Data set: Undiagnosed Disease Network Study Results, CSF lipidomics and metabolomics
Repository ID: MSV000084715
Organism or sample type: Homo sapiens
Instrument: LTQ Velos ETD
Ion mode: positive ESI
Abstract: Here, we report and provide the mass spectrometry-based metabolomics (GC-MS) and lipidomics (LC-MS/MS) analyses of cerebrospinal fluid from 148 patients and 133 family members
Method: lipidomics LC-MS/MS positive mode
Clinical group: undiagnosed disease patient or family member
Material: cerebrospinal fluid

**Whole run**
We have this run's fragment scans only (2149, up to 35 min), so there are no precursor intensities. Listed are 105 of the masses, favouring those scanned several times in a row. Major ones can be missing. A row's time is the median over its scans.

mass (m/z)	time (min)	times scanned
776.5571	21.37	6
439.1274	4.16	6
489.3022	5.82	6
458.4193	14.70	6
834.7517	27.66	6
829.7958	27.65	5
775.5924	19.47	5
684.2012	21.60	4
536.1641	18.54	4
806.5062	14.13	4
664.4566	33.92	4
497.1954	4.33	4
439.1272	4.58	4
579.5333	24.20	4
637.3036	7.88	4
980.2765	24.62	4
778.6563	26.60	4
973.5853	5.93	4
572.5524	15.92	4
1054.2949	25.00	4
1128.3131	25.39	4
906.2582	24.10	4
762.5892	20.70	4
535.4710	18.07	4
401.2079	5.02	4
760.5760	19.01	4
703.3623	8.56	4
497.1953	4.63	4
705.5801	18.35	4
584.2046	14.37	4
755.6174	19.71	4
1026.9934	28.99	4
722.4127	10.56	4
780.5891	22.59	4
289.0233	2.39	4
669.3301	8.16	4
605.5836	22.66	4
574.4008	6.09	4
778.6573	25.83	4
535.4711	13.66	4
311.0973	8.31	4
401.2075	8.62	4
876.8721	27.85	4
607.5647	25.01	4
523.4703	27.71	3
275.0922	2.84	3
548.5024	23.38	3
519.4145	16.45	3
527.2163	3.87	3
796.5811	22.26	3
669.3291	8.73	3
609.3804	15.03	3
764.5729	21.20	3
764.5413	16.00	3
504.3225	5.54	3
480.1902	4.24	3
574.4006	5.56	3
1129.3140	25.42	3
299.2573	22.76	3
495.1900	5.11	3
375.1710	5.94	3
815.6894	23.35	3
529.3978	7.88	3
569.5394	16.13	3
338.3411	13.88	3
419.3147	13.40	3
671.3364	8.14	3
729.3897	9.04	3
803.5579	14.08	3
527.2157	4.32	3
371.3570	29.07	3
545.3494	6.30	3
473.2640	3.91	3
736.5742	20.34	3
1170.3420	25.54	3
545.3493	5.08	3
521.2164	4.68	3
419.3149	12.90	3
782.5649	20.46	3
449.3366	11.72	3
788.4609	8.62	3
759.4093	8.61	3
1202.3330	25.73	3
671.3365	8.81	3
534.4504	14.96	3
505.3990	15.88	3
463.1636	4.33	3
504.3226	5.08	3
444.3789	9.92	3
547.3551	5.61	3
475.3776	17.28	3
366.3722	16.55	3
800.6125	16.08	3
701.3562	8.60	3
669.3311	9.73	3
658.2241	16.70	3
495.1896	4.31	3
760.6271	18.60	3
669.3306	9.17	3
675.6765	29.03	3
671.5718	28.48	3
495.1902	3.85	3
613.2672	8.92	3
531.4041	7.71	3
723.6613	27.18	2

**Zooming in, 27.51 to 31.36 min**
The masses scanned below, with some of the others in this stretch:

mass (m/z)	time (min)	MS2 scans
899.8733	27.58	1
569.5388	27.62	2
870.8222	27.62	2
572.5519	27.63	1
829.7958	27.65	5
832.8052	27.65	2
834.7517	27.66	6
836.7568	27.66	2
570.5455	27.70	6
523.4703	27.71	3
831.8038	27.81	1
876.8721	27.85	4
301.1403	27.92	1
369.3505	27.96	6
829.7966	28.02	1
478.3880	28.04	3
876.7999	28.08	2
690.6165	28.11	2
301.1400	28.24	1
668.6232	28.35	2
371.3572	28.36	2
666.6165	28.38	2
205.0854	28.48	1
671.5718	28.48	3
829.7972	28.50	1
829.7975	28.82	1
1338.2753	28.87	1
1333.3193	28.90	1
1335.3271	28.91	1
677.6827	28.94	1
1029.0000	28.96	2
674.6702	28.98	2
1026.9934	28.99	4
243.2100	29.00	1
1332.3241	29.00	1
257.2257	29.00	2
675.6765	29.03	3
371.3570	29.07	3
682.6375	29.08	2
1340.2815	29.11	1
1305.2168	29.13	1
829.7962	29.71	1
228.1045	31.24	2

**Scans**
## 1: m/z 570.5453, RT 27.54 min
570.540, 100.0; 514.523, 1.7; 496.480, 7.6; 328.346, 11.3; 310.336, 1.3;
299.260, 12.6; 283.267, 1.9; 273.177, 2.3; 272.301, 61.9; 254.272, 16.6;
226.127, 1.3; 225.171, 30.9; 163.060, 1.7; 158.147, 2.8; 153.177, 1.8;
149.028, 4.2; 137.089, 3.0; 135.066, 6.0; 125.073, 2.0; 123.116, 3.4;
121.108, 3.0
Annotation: Fragments with one fitting formula: 135.066 C6H7N4+, 123.116 C9H15+. No confident formula. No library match.

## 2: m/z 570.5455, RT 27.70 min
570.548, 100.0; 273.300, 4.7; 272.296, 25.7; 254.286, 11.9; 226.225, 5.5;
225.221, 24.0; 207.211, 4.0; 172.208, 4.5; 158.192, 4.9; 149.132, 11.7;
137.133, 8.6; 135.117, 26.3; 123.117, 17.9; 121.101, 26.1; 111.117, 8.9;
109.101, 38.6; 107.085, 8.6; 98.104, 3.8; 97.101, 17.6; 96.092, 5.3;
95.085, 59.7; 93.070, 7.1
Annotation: Fragments with one fitting formula: 149.132 C11H17+, 137.133 C10H17+, 135.117 C10H15+, 123.117 C9H15+, 121.101 C9H13+, 111.117 C8H15+, 109.101 C8H13+, 107.085 C8H11+, 97.101 C7H13+, 95.085 C7H11+, 93.070 C7H9+. Candidate ion formulas, none certain: C35H72NO4+ 0.49. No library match.

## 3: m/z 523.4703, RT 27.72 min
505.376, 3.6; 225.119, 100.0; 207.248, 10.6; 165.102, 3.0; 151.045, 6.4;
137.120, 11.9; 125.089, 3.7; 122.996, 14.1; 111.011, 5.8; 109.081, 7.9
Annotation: Composition C33H63O4+; not identified further. This scan alone may not settle the call.

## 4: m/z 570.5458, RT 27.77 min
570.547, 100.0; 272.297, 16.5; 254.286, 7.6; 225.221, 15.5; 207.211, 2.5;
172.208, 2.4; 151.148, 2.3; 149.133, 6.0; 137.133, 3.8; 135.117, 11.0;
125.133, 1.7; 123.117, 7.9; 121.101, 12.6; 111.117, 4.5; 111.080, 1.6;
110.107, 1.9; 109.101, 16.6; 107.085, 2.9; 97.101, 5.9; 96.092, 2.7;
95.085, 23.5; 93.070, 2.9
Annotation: Fragments with one fitting formula: 151.148 C11H19+, 149.133 C11H17+, 137.133 C10H17+, 135.117 C10H15+, 125.133 C9H17+, 123.117 C9H15+, 121.101 C9H13+, 111.117 C8H15+, 111.080 C7H11O+, 109.101 C8H13+, 107.085 C8H11+, 97.101 C7H13+, 95.085 C7H11+, 93.070 C7H9+. No confident formula. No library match.

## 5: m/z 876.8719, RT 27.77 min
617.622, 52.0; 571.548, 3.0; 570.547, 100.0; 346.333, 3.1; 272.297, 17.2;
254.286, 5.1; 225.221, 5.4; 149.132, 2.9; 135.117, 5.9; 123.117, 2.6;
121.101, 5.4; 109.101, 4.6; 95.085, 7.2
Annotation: Fragments with one fitting formula: 135.117 C10H15+, 121.101 C9H13+, 95.085 C7H11+. No confident formula. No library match.

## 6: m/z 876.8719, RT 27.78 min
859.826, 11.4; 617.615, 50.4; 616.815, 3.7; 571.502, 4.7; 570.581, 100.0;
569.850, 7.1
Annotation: Ion formula probably C57H114NO4+. (p = 0.51).
Assigned peaks:
570.581 C36H76NO3+

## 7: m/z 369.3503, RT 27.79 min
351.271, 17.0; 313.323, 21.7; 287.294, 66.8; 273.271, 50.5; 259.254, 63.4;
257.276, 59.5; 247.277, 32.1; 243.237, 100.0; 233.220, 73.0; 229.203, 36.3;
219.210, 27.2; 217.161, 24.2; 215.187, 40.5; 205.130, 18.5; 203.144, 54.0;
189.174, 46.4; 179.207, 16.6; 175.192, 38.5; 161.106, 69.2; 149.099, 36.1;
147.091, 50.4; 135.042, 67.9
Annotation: Composition C27H45+; not identified further. This scan alone may not settle the call. Some main peaks are unassigned, so the spectrum may be mixed.

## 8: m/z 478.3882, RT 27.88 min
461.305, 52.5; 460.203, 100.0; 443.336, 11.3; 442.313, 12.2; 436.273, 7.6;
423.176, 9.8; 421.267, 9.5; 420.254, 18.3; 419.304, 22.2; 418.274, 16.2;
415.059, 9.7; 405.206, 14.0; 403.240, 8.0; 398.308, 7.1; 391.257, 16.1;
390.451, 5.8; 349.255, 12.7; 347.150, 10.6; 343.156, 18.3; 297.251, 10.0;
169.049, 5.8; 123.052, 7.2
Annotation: Composition C29H52NO4+; not identified further. This scan alone may not settle the call. Some main peaks are unassigned, so the spectrum may be mixed.

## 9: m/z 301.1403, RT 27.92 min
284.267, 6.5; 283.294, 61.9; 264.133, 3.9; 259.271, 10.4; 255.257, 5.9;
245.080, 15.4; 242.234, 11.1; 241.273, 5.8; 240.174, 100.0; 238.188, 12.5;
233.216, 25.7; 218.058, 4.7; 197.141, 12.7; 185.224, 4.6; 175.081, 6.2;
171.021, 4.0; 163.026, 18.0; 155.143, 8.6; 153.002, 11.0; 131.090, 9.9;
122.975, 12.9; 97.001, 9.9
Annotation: Composition C16H22NaO4+; not identified further. This ion alone may not settle the call.

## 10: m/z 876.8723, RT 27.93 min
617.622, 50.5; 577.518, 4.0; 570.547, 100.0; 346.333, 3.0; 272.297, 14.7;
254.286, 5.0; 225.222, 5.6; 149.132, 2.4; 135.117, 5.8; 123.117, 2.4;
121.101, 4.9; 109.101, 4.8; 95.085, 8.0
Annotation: Fragments with one fitting formula: 135.117 C10H15+, 95.085 C7H11+. No confident formula. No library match.

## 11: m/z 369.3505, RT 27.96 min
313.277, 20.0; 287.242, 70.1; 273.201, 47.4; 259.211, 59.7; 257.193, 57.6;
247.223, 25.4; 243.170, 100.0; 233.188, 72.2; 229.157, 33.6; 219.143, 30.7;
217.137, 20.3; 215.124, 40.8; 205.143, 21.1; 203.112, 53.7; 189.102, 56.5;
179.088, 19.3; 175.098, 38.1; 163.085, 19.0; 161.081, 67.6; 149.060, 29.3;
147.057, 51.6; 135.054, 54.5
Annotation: Composition C27H45+; not identified further. This scan alone may not settle the call. Some main peaks are unassigned, so the spectrum may be mixed.

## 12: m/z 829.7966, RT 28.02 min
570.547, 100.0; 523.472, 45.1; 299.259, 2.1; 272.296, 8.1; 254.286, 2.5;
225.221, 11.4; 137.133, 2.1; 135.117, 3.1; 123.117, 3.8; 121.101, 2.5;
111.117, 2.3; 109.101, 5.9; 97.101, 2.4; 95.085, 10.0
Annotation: Fragments with one fitting formula: 109.101 C8H13+, 95.085 C7H11+. No confident formula. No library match.

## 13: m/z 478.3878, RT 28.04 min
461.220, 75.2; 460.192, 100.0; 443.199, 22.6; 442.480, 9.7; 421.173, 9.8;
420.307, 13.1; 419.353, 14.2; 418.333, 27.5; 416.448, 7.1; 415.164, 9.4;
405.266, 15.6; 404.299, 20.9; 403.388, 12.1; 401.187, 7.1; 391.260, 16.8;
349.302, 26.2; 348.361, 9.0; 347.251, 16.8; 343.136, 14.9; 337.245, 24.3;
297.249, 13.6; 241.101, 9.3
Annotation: Composition C29H52NO4+; not identified further. This scan alone may not settle the call. Some main peaks are unassigned, so the spectrum may be mixed.

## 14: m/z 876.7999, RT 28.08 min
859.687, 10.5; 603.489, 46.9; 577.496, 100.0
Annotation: Composition C55H106NO6+; not identified further. Some main peaks are unassigned, so the spectrum may be mixed.

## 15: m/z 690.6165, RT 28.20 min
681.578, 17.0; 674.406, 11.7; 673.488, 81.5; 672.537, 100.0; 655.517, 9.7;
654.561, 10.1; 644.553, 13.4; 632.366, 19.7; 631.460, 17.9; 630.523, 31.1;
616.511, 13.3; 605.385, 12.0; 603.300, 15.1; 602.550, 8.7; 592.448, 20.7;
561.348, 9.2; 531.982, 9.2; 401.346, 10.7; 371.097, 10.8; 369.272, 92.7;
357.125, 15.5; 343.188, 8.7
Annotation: Ion formula probably C47H80NO2+. This scan alone may not settle the call. Some main peaks are unassigned, so the spectrum may be mixed.

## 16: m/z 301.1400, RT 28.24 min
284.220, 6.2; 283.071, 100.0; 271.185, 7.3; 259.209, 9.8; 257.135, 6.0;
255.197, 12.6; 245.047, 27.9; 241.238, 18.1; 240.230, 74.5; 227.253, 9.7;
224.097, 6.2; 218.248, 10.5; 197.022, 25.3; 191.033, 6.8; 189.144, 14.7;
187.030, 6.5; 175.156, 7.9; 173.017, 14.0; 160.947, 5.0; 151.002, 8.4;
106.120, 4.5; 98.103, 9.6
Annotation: Composition C16H22NaO4+; not identified further. This ion alone may not settle the call.

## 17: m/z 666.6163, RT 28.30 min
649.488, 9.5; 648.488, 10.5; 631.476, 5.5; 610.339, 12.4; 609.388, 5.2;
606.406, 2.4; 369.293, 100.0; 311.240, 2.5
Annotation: Composition C45H80NO2+; not identified further. This scan alone may not settle the call. Some main peaks are unassigned, so the spectrum may be mixed.

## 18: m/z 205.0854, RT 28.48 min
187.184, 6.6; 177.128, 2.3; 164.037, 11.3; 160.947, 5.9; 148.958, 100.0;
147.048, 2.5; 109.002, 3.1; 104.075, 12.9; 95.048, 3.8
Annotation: Ion formula probably C12H13O3+. This scan alone may not settle the call. Some main peaks are unassigned, so the spectrum may be mixed.

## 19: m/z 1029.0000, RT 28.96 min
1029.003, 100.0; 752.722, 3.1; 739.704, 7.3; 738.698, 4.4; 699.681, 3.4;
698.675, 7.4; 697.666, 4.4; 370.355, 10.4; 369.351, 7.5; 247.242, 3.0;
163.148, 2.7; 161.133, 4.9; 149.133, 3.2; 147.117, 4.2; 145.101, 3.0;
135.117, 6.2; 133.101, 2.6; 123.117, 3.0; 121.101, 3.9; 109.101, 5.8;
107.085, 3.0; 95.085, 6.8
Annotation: Fragments with one fitting formula: 163.148 C12H19+, 161.133 C12H17+, 149.133 C11H17+, 147.117 C11H15+, 145.101 C11H13+, 135.117 C10H15+, 133.101 C10H13+, 123.117 C9H15+, 121.101 C9H13+, 109.101 C8H13+, 107.085 C8H11+, 95.085 C7H11+. No confident formula. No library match.

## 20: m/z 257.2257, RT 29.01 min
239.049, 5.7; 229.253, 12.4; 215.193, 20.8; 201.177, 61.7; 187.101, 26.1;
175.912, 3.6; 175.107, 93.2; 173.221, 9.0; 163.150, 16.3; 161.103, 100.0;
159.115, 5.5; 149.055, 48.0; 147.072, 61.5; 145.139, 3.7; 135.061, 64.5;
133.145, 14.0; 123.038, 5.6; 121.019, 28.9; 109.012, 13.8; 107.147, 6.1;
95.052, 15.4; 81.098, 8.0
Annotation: Composition C19H29+; not identified further. This scan alone may not settle the call. Some main peaks are unassigned, so the spectrum may be mixed.

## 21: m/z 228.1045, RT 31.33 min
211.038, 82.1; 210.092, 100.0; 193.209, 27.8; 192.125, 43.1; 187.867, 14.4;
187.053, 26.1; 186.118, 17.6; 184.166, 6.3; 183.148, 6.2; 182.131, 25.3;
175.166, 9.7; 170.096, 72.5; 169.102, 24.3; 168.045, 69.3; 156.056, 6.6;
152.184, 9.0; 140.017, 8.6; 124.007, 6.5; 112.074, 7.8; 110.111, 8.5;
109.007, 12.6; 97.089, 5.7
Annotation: Ion formula probably C11H18NO2S+. The call may need more than this one scan. Some main peaks are unassigned, so the spectrum may be mixed.

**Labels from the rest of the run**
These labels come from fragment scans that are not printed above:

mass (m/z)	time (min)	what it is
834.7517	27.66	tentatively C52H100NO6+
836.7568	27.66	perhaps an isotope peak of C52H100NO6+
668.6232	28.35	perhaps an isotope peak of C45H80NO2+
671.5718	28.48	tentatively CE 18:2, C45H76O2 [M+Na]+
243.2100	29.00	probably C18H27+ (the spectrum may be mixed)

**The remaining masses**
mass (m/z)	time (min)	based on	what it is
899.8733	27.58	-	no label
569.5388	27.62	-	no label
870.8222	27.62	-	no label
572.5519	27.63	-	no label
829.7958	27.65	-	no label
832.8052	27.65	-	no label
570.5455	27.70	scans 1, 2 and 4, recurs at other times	no label (perhaps background, or a peak's tail)
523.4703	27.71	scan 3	probably C33H63O4+
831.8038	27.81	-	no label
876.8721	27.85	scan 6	tentatively C57H114NO4+
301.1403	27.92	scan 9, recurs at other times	probably C16H22NaO4+ (perhaps background, or a peak's tail)
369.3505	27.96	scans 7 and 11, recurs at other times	probably C27H45+ (the spectrum may be mixed) (perhaps background, or a peak's tail)
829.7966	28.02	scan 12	no label
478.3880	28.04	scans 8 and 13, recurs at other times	probably C29H52NO4+ (the spectrum may be mixed) (perhaps background, or a peak's tail)
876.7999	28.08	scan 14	probably C55H106NO6+ (the spectrum may be mixed)
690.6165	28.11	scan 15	tentatively C47H80NO2+ (the spectrum may be mixed)
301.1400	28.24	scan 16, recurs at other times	probably C16H22NaO4+ (perhaps background, or a peak's tail)
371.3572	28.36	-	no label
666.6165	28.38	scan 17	probably C45H80NO2+ (the spectrum may be mixed)
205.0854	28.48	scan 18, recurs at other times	tentatively C12H13O3+ (the spectrum may be mixed) (perhaps background, or a peak's tail)
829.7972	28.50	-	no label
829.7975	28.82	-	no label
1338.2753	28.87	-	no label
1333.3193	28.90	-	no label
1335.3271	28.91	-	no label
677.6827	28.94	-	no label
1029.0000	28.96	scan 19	no label
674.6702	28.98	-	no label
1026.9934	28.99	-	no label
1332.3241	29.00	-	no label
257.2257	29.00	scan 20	probably C19H29+ (the spectrum may be mixed)
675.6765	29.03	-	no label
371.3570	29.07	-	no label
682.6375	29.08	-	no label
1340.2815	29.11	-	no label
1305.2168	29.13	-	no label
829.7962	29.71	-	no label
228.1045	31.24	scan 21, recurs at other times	tentatively C11H18NO2S+ (the spectrum may be mixed) (perhaps background, or a peak's tail)